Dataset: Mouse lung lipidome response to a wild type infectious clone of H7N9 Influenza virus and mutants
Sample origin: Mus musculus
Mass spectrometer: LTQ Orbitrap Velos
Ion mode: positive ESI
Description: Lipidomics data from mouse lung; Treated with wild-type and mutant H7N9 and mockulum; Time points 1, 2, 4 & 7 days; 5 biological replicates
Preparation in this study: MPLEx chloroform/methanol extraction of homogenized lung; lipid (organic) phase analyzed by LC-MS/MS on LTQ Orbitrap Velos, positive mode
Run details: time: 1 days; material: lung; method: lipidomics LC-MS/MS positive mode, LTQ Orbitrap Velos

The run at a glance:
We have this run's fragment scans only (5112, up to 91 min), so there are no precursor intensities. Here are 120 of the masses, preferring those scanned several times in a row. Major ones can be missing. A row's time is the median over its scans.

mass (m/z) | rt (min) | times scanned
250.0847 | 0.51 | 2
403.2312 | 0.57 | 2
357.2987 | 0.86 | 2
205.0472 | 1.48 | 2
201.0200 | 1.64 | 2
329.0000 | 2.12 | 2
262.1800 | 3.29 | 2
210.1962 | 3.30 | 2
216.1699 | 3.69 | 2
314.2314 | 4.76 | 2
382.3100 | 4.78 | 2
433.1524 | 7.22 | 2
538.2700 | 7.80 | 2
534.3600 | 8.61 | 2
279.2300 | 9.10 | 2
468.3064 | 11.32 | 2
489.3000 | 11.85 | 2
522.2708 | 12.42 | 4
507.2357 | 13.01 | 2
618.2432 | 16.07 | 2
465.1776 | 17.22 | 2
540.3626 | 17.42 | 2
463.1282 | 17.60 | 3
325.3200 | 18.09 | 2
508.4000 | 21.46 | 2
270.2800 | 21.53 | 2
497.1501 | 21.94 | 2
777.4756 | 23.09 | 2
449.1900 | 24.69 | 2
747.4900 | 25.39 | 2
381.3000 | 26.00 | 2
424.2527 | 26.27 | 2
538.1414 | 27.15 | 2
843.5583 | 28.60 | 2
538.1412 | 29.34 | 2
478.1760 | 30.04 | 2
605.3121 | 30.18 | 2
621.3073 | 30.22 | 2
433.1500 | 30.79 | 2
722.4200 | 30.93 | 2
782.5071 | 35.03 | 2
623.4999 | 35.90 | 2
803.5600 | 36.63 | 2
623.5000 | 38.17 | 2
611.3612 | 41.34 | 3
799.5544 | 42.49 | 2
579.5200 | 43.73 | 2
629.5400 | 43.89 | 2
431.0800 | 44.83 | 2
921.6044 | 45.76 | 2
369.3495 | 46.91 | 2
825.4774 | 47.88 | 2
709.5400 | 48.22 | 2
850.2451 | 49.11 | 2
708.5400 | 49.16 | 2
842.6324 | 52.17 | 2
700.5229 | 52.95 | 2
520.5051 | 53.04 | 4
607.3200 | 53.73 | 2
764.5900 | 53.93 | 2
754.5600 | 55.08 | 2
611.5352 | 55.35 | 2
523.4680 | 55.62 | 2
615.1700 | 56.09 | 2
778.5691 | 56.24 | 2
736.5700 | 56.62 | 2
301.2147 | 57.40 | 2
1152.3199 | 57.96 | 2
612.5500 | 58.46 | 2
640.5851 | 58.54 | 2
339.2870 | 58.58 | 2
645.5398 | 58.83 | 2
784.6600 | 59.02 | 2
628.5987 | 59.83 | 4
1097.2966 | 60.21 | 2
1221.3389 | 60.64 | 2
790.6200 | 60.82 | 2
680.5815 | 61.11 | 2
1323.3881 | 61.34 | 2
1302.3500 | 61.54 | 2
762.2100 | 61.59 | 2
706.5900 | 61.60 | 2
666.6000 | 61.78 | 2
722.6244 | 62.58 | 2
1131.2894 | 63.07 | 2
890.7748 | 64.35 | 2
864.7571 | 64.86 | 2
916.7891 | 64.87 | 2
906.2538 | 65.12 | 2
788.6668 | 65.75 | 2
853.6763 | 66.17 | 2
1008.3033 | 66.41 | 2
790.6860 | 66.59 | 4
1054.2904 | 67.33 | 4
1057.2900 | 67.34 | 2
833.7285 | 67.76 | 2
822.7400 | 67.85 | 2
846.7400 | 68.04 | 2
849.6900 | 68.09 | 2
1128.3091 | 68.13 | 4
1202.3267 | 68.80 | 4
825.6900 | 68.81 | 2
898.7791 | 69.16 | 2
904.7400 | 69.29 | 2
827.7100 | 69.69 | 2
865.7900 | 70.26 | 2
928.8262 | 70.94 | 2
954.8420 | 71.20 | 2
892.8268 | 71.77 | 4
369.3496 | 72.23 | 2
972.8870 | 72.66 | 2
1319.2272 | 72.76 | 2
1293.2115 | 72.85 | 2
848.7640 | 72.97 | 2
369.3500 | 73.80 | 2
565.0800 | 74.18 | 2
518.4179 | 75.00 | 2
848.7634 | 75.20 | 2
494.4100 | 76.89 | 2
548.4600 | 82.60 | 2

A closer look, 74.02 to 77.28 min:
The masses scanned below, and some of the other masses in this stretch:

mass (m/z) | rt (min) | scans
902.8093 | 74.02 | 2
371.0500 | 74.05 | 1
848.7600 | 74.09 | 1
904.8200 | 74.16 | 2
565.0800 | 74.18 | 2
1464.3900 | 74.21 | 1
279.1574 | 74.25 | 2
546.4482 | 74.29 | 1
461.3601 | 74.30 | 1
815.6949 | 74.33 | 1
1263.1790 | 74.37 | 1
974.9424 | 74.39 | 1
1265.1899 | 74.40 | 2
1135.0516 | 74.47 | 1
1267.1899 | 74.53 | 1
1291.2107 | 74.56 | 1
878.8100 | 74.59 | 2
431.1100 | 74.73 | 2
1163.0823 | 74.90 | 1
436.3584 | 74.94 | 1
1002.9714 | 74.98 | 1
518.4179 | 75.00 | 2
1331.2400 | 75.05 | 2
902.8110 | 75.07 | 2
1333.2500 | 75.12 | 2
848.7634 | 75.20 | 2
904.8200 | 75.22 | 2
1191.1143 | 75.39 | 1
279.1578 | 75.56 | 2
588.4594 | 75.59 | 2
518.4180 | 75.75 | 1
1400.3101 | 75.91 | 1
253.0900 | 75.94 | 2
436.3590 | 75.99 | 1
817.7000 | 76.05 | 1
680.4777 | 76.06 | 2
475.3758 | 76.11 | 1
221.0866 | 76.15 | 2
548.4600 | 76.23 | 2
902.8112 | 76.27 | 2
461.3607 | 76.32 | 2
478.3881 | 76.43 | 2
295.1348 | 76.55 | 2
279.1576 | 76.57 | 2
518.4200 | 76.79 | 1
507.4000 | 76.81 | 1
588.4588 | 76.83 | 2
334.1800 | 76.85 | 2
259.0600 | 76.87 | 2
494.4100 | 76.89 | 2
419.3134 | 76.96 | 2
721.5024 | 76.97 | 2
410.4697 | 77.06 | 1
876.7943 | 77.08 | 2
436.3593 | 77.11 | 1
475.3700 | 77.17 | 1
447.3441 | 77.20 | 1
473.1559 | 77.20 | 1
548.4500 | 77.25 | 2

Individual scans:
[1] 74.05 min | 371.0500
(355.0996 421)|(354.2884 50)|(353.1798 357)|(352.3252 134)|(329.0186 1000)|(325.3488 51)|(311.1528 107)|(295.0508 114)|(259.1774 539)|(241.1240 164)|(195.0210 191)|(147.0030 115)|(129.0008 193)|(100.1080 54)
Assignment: Reads as metal adduct ion. This scan alone may not settle the call.

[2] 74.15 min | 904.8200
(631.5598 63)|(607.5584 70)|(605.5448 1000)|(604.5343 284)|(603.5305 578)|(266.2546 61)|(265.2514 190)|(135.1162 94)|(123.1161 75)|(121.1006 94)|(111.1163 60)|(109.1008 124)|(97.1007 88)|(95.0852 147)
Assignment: Ion formula probably C57H108NO6+.

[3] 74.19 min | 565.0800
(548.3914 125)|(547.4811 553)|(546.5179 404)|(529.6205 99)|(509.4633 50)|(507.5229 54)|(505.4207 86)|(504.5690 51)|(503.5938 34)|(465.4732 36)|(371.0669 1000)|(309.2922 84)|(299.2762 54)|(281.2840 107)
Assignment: Tentatively dTDP-D-glucose, Cc1cn(C2CC(O)C(COP(=O)(O)OP(=O)(O)OC3OC(CO)C(O)C(O)C3O)O2)c(=O)[nH]c1=O or a related isomer (C16H26N2O16P2, [M+H]+).

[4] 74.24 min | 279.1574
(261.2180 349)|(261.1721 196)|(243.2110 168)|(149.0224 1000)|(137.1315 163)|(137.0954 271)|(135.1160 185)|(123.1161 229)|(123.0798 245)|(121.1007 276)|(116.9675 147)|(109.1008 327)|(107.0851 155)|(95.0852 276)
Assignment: Ion C16H23O4+, likely [M+H]+ of C16H22O4; structure open. Likely class: Benzene and substituted derivatives.
Chance of each structure for C16H22O4 [M+H]+: Dibutyl phthalate, CCCCOC(=O)c1ccccc1C(=O)OCCCC, p=0.20; Diisobutyl phthalate, CC(C)COC(=O)c1ccccc1C(=O)OCC(C)C, p=0.11; MEHP, CCCCC(CC)COC(=O)c1ccccc1C(=O)O, p=0.06; Octyl hydrogen phthalate, CCCCCCCCOC(=O)c1ccccc1C(=O)O, p=0.04; none of these, p=0.59
Peak assignments: m/z 149.0224 C8H5O3+; m/z 137.1315 C10H17+; m/z 137.0954 C9H13O+; m/z 135.1160 C10H15+; m/z 123.1161 C9H15+; m/z 123.0798 C8H11O+; m/z 121.1007 C9H13+; m/z 109.1008 C8H13+; m/z 107.0851 C8H11+; m/z 95.0852 C7H11+

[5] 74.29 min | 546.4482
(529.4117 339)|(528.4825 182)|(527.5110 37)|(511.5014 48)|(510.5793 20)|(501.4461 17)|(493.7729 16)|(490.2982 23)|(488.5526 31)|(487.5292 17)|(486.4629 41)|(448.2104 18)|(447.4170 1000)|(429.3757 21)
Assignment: Ion formula probably C34H60NO4+. This scan alone may not settle the call.
Peak assignments: m/z 447.4170 C30H55O2+ (C4H5NO2 lost)

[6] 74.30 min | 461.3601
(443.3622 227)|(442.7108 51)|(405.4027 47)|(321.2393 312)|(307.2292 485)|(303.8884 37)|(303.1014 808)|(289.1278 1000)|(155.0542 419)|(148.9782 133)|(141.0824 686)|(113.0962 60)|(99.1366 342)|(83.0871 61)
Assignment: Composition C29H49O4+; not identified further. This scan alone may not settle the call. Some main peaks are unassigned, so the spectrum may be mixed.

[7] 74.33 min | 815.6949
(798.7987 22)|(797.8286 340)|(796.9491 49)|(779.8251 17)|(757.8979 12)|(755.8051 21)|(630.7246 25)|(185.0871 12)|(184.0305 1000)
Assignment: Composition C47H96N2O6P+; not identified further. This scan alone may not settle the call.

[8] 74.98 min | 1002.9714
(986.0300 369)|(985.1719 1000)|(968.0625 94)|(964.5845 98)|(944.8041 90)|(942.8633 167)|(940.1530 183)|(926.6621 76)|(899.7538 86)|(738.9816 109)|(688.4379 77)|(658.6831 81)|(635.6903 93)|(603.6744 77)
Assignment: Ion formula probably C65H128NO5+. Another ion of the same compound would help confirm this.

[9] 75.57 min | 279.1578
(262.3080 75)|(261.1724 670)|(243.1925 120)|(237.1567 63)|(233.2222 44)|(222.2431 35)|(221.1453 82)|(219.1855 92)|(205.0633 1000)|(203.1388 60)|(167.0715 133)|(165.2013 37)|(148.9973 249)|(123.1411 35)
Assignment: Composition C16H23O4+; not identified further. This scan alone may not settle the call. Some main peaks are unassigned, so the spectrum may be mixed.

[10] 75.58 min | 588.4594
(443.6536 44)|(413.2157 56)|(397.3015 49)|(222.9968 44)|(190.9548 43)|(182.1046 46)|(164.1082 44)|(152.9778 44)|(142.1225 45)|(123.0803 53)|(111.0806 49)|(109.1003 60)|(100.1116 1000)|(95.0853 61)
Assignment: Small ions: 123.0803 C8H11O+, 109.1003 C8H13+, 100.1116 C6H14N+, 95.0853 C7H11+.

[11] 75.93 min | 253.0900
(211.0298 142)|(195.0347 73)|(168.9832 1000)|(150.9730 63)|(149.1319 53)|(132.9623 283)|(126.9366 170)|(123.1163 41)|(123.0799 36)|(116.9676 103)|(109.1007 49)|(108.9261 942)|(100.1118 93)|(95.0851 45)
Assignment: Small ions: 149.1319 C11H17+.

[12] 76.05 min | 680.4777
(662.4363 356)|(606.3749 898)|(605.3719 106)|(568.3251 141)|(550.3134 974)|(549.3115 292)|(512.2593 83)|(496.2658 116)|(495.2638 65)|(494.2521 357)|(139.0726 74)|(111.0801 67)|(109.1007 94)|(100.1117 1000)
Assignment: Small ions: 111.0801 C7H11O+, 109.1007 C8H13+, 100.1117 C6H14N+.

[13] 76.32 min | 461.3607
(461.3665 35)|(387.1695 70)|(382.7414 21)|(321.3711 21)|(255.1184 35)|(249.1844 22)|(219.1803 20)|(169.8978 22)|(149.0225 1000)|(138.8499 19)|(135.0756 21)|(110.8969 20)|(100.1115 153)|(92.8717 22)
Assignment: Ion C29H49O4+, likely [M+H]+ of C29H48O4; structure open. Likely class: Benzene and substituted derivatives.
Chance of each structure for C29H48O4 [M+H]+: 1-O-decyl 2-O-undecyl benzene-1,2-dicarboxylate, CCCCCCCCCCCOC(=O)c1ccccc1C(=O)OCCCCCCCCCC, p=0.16; 2-henicosoxycarbonylbenzoic acid, CCCCCCCCCCCCCCCCCCCCCOC(=O)c1ccccc1C(=O)O, p=0.10; 2-O-heptan-2-yl 1-O-tetradecyl benzene-1,2-dicarboxylate, CCCCCCCCCCCCCCOC(=O)c1ccccc1C(=O)OC(C)CCCCC, p=0.03; none of these, p=0.71
Peak assignments: m/z 149.0225 C8H5O3+

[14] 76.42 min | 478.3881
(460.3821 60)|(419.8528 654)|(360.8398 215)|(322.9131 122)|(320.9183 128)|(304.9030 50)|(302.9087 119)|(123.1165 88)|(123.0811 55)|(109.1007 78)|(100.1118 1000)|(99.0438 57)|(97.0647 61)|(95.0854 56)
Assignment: Small ions: 123.1165 C9H15+, 109.1007 C8H13+, 100.1118 C6H14N+, 99.0438 C5H7O2+, 97.0647 C6H9O+, 95.0854 C7H11+.

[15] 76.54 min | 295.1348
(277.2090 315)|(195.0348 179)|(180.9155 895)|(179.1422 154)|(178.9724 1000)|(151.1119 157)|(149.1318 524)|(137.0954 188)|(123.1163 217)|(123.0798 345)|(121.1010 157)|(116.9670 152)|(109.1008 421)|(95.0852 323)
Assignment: Small ions: 151.1119 C10H15O+, 149.1318 C11H17+, 123.1163 C9H15+, 121.1010 C9H13+, 109.1008 C8H13+, 95.0852 C7H11+.

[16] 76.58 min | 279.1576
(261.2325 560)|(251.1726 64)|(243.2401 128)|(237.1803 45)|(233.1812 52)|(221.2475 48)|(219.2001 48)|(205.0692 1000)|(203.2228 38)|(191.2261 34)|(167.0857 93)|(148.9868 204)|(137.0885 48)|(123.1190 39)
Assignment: Composition C16H23O4+; not identified further. This scan alone may not settle the call. Some main peaks are unassigned, so the spectrum may be mixed.

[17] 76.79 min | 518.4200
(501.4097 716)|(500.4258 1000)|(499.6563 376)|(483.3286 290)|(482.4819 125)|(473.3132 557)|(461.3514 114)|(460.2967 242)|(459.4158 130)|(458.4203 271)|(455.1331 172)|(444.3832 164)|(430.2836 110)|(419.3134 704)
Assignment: Ion formula probably C32H56NO4+. This scan alone may not settle the call. Some main peaks are unassigned, so the spectrum may be mixed.

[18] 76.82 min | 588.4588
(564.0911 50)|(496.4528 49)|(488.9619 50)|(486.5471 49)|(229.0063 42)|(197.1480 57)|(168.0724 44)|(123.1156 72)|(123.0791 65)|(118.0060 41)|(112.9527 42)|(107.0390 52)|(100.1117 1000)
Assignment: Small ions: 123.1156 C9H15+, 100.1117 C6H14N+.

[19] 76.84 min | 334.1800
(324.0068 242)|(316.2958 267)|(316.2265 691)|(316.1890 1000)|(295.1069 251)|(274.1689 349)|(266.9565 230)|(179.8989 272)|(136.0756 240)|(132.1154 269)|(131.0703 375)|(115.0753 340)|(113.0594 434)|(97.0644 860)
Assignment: Small ions: 136.0756 C8H10NO+, 131.0703 C6H11O3+, 115.0753 C6H11O2+, 113.0594 C6H9O2+, 97.0644 C6H9O+.

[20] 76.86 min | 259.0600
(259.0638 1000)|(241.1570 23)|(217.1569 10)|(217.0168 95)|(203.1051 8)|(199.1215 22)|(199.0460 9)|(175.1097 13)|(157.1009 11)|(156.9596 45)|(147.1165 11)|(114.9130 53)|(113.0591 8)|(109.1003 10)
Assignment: No annotation.

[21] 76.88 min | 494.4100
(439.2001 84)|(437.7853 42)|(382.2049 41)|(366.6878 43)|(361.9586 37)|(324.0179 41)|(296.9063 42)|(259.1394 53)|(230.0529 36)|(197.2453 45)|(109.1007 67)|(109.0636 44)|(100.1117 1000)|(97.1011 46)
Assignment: Candidate ion formulas, none certain: C30H57NO2P+, score 0.09. Small ions: 109.1007 C8H13+, 100.1117 C6H14N+.

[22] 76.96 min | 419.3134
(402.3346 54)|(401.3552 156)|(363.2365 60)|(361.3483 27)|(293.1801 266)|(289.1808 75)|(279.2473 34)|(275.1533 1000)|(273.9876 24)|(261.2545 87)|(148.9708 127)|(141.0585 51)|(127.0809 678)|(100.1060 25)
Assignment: Composition C26H43O4+; not identified further. This scan alone may not settle the call. Some main peaks are unassigned, so the spectrum may be mixed.

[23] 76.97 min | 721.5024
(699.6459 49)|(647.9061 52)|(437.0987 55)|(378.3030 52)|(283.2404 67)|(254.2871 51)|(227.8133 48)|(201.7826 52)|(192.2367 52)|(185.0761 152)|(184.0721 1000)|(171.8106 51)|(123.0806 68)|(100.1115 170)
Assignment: Small ions: 123.0806 C8H11O+, 100.1115 C6H14N+.

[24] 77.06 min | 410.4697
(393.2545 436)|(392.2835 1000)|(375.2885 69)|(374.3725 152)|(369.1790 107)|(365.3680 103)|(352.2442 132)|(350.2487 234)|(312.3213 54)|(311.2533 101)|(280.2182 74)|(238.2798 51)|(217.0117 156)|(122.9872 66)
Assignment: Ion formula probably C28H60N+.

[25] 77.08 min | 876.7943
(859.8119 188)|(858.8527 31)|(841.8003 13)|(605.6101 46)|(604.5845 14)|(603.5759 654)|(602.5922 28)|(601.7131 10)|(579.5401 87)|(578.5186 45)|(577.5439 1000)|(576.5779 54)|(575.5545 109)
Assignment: Composition C55H106NO6+; not identified further. This scan alone may not settle the call.

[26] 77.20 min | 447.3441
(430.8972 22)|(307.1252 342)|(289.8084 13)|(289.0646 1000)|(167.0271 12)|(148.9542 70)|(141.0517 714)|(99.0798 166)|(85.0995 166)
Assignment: Ion C28H47O4+, likely [M+H]+ of C28H46O4; structure open. Some main peaks are unassigned, so the spectrum may be mixed.

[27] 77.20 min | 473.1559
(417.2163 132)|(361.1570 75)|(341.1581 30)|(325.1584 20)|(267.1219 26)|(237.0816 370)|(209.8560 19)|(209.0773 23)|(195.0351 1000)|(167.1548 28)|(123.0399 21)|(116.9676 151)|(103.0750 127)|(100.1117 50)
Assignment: Small ions: 103.0750 C5H11O2+, 100.1117 C6H14N+.

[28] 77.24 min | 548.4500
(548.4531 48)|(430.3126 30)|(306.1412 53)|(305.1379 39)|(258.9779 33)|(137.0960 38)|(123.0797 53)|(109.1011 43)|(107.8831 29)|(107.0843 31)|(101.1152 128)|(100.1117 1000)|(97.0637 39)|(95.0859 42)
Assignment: Candidate ion formulas, none certain: C30H62NO7+, score 0.62. Assuming C30H62NO7+: fragments: 123.0797 C8H11O+, 109.1011 C8H13+, 95.0859 C7H11+.

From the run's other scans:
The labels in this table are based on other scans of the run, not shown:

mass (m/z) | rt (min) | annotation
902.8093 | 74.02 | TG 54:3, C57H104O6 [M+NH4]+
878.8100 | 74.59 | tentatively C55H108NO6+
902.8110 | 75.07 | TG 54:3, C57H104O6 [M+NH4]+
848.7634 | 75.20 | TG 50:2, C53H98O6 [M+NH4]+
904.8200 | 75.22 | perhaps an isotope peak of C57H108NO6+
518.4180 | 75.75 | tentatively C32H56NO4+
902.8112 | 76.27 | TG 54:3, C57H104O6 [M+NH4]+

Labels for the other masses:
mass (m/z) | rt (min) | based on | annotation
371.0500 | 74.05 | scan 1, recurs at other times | probably a metal adduct ion (perhaps background, or a peak's tail)
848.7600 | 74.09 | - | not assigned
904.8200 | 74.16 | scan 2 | perhaps an isotope peak of C57H108NO6+
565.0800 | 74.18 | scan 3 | tentatively dTDP-D-glucose or an isomer, C16H26N2O16P2 [M+H]+
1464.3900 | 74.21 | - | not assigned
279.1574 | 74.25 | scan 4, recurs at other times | probably C16H22O4 [M+H]+ (perhaps background, or a peak's tail)
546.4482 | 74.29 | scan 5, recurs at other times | tentatively C34H60NO4+ (perhaps background, or a peak's tail)
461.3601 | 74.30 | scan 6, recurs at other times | probably C29H49O4+ (the spectrum may be mixed) (perhaps background, or a peak's tail)
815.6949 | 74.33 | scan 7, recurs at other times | probably C47H96N2O6P+ (perhaps background, or a peak's tail)
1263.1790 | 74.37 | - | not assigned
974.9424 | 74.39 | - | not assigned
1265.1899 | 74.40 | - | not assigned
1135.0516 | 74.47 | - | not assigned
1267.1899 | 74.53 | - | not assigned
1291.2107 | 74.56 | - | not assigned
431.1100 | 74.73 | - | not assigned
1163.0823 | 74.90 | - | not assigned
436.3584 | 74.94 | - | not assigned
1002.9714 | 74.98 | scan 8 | tentatively C65H128NO5+
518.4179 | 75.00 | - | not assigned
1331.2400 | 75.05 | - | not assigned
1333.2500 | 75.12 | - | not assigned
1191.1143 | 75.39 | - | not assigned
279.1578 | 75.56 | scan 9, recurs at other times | probably C16H23O4+ (the spectrum may be mixed) (perhaps background, or a peak's tail)
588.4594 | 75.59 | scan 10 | not assigned
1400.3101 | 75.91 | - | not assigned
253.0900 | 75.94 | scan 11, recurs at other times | not assigned (perhaps background, or a peak's tail)
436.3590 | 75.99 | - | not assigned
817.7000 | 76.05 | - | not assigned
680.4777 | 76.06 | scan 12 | not assigned
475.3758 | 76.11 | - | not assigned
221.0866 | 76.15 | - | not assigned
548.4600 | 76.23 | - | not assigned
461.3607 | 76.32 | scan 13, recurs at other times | probably C29H48O4 [M+H]+ (perhaps background, or a peak's tail)
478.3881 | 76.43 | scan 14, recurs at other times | not assigned (perhaps background, or a peak's tail)
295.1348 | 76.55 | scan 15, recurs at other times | not assigned (perhaps background, or a peak's tail)
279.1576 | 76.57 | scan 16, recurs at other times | probably C16H23O4+ (the spectrum may be mixed) (perhaps background, or a peak's tail)
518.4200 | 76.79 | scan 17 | tentatively C32H56NO4+ (the spectrum may be mixed)
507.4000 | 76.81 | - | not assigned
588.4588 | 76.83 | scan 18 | not assigned
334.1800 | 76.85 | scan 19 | not assigned
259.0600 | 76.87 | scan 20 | not assigned
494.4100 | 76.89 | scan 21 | not assigned
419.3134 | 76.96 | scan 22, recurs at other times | probably C26H43O4+ (the spectrum may be mixed) (perhaps background, or a peak's tail)
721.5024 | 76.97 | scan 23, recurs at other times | not assigned (perhaps background, or a peak's tail)
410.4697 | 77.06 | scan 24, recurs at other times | tentatively C28H60N+ (perhaps background, or a peak's tail)
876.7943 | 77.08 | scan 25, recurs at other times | probably C55H106NO6+ (perhaps background, or a peak's tail)
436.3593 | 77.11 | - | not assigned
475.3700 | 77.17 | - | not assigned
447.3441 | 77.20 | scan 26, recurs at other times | probably C28H46O4 [M+H]+ (the spectrum may be mixed) (perhaps background, or a peak's tail)
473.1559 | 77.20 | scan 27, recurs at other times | not assigned (perhaps background, or a peak's tail)
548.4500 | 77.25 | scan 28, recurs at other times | not assigned (perhaps background, or a peak's tail)